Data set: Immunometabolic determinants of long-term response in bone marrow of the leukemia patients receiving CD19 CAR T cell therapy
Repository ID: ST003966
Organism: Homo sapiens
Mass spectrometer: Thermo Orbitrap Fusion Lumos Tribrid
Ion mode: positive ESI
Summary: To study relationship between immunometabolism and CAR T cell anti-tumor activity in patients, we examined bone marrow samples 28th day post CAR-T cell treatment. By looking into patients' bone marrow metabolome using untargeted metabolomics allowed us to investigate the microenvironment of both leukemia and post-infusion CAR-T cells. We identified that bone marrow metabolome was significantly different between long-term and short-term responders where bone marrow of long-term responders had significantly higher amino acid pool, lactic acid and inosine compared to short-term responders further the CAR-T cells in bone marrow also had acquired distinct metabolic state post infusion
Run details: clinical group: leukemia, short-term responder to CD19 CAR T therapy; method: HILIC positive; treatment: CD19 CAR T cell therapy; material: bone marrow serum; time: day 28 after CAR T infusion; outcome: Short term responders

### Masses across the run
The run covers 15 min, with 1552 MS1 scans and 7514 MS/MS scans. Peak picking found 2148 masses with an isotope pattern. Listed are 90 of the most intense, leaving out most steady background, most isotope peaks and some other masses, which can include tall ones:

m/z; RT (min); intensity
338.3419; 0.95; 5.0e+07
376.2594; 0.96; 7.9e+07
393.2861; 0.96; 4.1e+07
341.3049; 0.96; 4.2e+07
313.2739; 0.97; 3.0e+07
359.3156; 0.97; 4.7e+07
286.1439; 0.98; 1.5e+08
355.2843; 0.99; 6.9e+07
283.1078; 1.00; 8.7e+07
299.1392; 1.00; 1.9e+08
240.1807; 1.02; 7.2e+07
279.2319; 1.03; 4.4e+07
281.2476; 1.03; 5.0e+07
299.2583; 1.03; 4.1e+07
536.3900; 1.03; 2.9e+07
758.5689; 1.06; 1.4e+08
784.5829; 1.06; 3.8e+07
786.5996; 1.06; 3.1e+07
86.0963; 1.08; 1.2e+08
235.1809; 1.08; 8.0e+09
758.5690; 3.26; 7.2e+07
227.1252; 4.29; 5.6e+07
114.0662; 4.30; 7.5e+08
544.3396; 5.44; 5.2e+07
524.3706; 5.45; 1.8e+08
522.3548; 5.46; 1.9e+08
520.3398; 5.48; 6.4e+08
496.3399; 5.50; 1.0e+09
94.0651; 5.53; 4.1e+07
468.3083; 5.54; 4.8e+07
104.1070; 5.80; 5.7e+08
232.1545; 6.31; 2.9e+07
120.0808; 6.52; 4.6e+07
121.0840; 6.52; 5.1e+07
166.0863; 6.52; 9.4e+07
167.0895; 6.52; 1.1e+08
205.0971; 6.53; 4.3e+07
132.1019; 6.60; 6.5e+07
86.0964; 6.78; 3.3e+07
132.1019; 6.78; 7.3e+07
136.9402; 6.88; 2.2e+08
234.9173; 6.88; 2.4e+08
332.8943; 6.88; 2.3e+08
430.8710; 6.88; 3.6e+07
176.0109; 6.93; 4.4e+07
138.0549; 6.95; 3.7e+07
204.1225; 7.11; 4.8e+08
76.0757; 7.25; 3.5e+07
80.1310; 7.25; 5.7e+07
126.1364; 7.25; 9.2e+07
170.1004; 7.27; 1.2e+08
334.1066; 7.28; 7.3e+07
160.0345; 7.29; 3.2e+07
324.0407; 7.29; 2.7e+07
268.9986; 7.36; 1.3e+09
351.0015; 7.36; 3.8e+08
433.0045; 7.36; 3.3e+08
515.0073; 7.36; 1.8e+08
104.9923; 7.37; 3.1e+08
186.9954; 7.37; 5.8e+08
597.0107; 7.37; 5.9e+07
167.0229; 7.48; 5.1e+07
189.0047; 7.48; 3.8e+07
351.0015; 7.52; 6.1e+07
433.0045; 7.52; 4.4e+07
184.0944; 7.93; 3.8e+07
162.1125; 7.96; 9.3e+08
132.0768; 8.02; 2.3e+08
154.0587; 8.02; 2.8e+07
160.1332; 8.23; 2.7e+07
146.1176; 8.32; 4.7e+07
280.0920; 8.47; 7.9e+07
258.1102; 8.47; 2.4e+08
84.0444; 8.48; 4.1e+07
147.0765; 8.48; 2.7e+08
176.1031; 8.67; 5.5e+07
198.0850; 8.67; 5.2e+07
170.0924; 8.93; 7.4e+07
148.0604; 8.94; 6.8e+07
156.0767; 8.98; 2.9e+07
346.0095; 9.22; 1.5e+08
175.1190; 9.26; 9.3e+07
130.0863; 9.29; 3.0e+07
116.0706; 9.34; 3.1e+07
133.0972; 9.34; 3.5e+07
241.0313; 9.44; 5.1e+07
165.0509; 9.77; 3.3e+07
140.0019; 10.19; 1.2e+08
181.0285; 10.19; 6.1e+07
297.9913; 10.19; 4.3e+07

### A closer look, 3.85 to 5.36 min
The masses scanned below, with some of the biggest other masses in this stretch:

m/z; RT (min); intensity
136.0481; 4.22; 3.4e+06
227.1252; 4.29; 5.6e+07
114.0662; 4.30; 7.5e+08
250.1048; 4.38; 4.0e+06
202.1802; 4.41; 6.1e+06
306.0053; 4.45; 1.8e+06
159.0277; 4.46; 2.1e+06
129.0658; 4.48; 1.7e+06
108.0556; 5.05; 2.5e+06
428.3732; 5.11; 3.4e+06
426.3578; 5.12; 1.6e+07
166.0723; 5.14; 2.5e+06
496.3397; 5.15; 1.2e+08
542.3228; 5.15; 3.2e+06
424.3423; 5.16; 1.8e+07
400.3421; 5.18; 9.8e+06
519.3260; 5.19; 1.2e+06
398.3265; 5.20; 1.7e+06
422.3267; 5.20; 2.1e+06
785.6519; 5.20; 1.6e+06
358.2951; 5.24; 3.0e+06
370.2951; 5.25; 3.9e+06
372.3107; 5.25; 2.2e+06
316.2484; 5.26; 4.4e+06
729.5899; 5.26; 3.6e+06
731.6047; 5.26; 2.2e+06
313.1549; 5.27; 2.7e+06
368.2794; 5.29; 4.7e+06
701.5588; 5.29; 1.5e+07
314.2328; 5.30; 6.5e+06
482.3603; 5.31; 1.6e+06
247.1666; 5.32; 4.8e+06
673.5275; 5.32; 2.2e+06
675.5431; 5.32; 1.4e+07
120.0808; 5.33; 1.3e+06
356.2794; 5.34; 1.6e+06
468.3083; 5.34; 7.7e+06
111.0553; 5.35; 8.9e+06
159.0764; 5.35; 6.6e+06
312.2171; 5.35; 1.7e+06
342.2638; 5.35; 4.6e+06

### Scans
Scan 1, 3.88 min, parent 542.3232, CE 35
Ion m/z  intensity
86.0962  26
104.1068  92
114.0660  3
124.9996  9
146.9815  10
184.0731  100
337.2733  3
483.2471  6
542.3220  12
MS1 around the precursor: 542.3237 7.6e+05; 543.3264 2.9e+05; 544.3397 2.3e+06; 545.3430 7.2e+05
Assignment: Probably LPC 20:5, C28H48NO7P, as [M+H]+. Estimated probability 0.81.
Peak assignments: 86.0962 C5H12N+ | 104.1068 C5H14NO+ | 124.9996 C2H6O4P+ | 184.0731 C5H15NO4P+ | 542.3220 C28H49NO7P+ (precursor)

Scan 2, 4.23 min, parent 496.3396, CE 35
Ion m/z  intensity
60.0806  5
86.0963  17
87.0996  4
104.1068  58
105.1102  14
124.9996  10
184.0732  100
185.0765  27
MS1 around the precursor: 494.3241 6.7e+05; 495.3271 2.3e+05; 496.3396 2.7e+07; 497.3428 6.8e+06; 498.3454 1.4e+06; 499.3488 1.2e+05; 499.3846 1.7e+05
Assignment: Lipid: LPC 16:0 (C24H50NO7P, [M+H]+).
Peak assignments: 60.0806 C3H10N+ | 86.0963 C5H12N+ | 104.1068 C5H14NO+ | 124.9996 C2H6O4P+ | 184.0732 C5H15NO4P+

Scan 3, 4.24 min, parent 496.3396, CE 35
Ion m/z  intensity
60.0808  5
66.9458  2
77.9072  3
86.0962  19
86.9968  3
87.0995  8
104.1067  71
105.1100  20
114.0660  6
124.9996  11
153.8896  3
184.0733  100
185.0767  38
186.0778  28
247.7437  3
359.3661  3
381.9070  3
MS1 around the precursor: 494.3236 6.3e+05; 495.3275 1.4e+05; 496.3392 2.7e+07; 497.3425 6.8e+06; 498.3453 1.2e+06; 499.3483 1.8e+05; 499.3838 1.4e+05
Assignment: Lipid: LPC 16:0 (C24H50NO7P, [M+H]+). The spectrum gives chain length, not branching or attachment site.
Peak assignments: 60.0808 C3H10N+ | 86.0962 C5H12N+ | 104.1067 C5H14NO+ | 124.9996 C2H6O4P+ | 184.0733 C5H15NO4P+

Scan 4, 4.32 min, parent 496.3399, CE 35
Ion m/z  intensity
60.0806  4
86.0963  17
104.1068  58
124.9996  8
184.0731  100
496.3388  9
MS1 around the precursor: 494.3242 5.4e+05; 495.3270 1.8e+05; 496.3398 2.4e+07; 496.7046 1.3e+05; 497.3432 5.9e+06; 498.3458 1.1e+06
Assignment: LPC 16:0, C24H50NO7P, [M+H]+; lysophosphatidylcholine by its class-specific fragments.
Peak assignments: 60.0806 C3H10N+ | 86.0963 C5H12N+ | 104.1068 C5H14NO+ | 124.9996 C2H6O4P+ | 184.0731 C5H15NO4P+ | 496.3388 C24H51NO7P+ (precursor)

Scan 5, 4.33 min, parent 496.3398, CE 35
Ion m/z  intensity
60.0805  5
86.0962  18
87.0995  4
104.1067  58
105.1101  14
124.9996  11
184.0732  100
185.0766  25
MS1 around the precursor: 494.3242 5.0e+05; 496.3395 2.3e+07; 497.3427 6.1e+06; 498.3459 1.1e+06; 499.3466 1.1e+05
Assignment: Level 3: LPC 16:0 | C24H50NO7P | [M+H]+.
Peak assignments: 60.0805 C3H10N+ | 86.0962 C5H12N+ | 104.1067 C5H14NO+ | 124.9996 C2H6O4P+ | 184.0732 C5H15NO4P+

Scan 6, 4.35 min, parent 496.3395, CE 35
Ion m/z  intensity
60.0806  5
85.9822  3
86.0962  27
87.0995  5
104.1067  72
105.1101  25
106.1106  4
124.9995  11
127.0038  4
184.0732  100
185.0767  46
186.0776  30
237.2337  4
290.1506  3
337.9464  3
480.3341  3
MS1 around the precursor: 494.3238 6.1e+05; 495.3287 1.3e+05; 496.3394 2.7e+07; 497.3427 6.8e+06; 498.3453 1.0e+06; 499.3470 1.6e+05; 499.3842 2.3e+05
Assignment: [M+H]+ of LPC 16:0, C24H50NO7P (rule-based lipid annotation).
Peak assignments: 60.0806 C3H10N+ | 86.0962 C5H12N+ | 104.1067 C5H14NO+ | 124.9995 C2H6O4P+ | 184.0732 C5H15NO4P+

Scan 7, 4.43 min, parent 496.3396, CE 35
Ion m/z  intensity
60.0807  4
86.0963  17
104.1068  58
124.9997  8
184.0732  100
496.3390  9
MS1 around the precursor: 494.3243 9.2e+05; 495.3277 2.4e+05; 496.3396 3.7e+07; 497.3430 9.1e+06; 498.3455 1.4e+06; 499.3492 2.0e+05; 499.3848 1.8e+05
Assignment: LPC 16:0, C24H50NO7P, [M+H]+; lysophosphatidylcholine by its class-specific fragments. Branching and the place of the chain on the backbone are not determined.
Peak assignments: 60.0807 C3H10N+ | 86.0963 C5H12N+ | 104.1068 C5H14NO+ | 124.9997 C2H6O4P+ | 184.0732 C5H15NO4P+ | 496.3390 C24H51NO7P+ (precursor)

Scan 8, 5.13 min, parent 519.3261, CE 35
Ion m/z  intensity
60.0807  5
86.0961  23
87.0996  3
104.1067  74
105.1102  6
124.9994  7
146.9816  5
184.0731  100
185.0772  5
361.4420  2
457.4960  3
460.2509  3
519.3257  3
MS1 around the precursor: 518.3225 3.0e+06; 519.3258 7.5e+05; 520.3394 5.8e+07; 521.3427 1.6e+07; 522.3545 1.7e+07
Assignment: Probably LPC 18:3, C26H48NO7P, as [M+H]+. The selected precursor is its M+1 isotope peak. Estimated probability 0.78.

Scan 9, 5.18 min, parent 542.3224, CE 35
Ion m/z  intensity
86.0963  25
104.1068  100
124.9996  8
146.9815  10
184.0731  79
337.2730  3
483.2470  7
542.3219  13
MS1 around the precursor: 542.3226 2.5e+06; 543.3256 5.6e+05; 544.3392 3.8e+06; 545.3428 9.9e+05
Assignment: Probably LPC 20:5, C28H48NO7P, as [M+H]+. Estimated probability 0.81.
Peak assignments: 86.0963 C5H12N+ | 104.1068 C5H14NO+ | 124.9996 C2H6O4P+ | 184.0731 C5H15NO4P+ | 542.3219 C28H49NO7P+ (precursor)

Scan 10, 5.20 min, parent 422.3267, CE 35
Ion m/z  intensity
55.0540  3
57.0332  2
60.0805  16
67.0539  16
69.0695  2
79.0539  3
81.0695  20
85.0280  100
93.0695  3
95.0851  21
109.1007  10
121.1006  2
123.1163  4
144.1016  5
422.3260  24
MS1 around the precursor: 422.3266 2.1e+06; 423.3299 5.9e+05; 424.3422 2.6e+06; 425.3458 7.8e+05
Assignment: Ion formula C25H44NO4+; adduct and structure open. Estimated probability 1.00. Likely class: Fatty Acyls.
Peak assignments: 60.0805 C3H10N+ | 67.0539 C5H7+ | 81.0695 C6H9+ | 85.0280 C4H5O2+ | 95.0851 C7H11+ | 109.1007 C8H13+ | 144.1016 C7H14NO2+ | 422.3260 C25H44NO4+ (precursor)

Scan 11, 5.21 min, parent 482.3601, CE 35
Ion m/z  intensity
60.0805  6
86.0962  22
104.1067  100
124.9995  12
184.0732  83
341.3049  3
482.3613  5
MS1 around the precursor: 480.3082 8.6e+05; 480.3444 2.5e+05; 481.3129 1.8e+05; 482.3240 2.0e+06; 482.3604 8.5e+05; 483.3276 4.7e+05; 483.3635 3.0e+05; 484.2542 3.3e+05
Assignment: Tentatively the lipid LPC O-16:0 (C24H52NO6P, [M+H]+). Estimated probability 0.68. The spectrum may be mixed.
Peak assignments: 60.0805 C3H10N+ | 86.0962 C5H12N+ | 104.1067 C5H14NO+ | 124.9995 C2H6O4P+ | 184.0732 C5H15NO4P+ | 482.3613 C24H53NO6P+ (precursor)

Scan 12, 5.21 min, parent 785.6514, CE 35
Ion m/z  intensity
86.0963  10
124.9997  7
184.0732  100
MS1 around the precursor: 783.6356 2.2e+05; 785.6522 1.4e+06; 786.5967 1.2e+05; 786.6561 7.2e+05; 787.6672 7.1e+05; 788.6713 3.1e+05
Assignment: Fragments are those of a sphingomyelin. Mass fits SM 40:2;O2, C45H89N2O6P, as [M+H]+.
Peak assignments: 86.0963 C5H12N+ | 124.9997 C2H6O4P+ | 184.0732 C5H15NO4P+

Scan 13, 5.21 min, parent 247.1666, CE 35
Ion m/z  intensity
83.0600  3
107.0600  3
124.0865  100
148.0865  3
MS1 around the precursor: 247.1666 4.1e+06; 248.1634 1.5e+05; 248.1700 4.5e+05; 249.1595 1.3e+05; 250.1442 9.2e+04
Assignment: Best ion formula, uncertain: C12H19N6+. Estimated probability 0.74.
Peak assignments: 124.0865 C6H10N3+

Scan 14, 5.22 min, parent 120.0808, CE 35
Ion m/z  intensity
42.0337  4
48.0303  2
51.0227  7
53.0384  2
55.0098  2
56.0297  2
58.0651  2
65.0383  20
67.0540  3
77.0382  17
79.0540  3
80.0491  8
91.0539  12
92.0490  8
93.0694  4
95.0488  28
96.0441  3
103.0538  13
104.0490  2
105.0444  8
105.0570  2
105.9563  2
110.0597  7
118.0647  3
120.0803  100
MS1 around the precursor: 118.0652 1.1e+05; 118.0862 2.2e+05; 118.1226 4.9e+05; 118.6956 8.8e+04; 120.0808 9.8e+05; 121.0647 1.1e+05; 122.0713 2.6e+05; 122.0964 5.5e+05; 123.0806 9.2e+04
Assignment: Ion formula C8H10N+; adduct and structure open. Estimated probability 0.98. Likely class: Pyridines and derivatives. A better scan would help confirm this.
Peak assignments: 42.0337 C2H4N+ | 51.0227 C4H3+ | 53.0384 C4H5+ | 65.0383 C5H5+ | 67.0540 C5H7+ | 77.0382 C6H5+ | 79.0540 C6H7+ | 80.0491 C5H6N+ | 91.0539 C7H7+ | 92.0490 C6H6N+ | 93.0694 C7H9+ | 103.0538 C8H7+ | 104.0490 C7H6N+ | 120.0803 C8H10N+ (precursor)

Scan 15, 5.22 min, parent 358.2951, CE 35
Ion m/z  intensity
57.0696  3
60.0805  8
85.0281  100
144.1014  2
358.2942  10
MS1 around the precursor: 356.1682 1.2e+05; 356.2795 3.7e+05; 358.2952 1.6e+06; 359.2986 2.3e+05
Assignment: Fragments are those of a acylcarnitine. Mass fits CAR 13:0, C20H39NO4, as [M+H]+.
Peak assignments: 60.0805 C3H10N+ | 85.0281 C4H5O2+ | 358.2942 C20H40NO4+ (precursor)

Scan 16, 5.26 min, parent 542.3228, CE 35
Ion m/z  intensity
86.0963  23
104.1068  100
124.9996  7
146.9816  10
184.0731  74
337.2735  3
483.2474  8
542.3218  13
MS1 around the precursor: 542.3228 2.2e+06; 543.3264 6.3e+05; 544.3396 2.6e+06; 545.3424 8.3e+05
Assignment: Probably LPC 20:5, C28H48NO7P, as [M+H]+. Estimated probability 0.80.
Peak assignments: 86.0963 C5H12N+ | 104.1068 C5H14NO+ | 124.9996 C2H6O4P+ | 184.0731 C5H15NO4P+ | 542.3218 C28H49NO7P+ (precursor)

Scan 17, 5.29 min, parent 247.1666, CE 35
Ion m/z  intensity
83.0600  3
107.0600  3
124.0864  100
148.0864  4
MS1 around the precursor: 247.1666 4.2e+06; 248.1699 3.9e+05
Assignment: Best ion formula, uncertain: C12H19N6+. Estimated probability 0.74.
Peak assignments: 124.0864 C6H10N3+

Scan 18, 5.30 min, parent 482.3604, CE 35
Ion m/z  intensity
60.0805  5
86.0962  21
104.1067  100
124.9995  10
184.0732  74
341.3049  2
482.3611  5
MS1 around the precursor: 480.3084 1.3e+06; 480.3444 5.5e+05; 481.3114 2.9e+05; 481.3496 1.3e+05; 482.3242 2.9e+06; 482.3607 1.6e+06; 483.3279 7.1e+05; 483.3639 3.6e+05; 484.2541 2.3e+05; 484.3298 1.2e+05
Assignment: Probably LPC O-16:0, C24H52NO6P, as [M+H]+. Estimated probability 0.83. The spectrum may be mixed.
Peak assignments: 60.0805 C3H10N+ | 86.0962 C5H12N+ | 104.1067 C5H14NO+ | 124.9995 C2H6O4P+ | 184.0732 C5H15NO4P+ | 482.3611 C24H53NO6P+ (precursor)

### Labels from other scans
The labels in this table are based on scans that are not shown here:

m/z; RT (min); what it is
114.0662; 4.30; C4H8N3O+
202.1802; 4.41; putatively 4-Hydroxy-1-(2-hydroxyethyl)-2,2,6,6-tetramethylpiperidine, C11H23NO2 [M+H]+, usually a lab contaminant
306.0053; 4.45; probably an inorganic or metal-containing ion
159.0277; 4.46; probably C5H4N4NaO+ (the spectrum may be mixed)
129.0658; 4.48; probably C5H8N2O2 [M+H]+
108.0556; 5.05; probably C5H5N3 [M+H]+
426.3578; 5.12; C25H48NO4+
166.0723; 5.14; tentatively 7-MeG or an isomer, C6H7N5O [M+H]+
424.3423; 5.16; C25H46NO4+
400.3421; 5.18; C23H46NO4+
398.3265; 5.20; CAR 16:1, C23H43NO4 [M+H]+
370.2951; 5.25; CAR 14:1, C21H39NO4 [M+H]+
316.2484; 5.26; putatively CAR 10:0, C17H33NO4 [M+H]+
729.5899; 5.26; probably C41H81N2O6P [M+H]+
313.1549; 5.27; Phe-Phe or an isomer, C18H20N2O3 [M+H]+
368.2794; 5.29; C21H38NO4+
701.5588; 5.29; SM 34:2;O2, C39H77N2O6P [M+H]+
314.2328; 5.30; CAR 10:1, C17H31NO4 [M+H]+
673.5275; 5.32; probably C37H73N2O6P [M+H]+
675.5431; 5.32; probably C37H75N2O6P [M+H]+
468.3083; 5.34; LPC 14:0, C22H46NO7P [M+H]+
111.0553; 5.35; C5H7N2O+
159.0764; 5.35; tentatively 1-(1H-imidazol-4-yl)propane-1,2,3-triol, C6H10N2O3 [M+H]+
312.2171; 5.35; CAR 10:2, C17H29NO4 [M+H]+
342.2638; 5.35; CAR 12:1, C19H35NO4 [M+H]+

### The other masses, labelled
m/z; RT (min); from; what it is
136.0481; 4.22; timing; probably [M+Na]+ of the molecule that gives 114.0662 (C4H7N3O)
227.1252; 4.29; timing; probably [2M+H]+ of the molecule that gives 114.0662 (C4H7N3O)
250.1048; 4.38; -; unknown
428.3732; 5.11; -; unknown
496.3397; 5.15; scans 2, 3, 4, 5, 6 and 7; LPC 16:0, C24H50NO7P [M+H]+
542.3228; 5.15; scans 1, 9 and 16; likely LPC 20:5, C28H48NO7P [M+H]+
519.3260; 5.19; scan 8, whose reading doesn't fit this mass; unknown
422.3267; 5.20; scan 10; C25H44NO4+
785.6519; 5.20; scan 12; SM 40:2;O2, C45H89N2O6P [M+H]+
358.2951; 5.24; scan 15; CAR 13:0, C20H39NO4 [M+H]+
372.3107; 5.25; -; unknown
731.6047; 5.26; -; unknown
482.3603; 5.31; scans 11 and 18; likely LPC O-16:0, C24H52NO6P [M+H]+ (the spectrum may be mixed)
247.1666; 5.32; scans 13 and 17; tentatively C12H19N6+
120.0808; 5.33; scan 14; probably C8H10N+
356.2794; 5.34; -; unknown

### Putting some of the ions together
- At 4.30 min, 3 masses probably come from one molecule, C4H7N3O: 114.0662 [M+H]+, 136.0481 [M+Na]+ and 227.1252 [2M+H]+.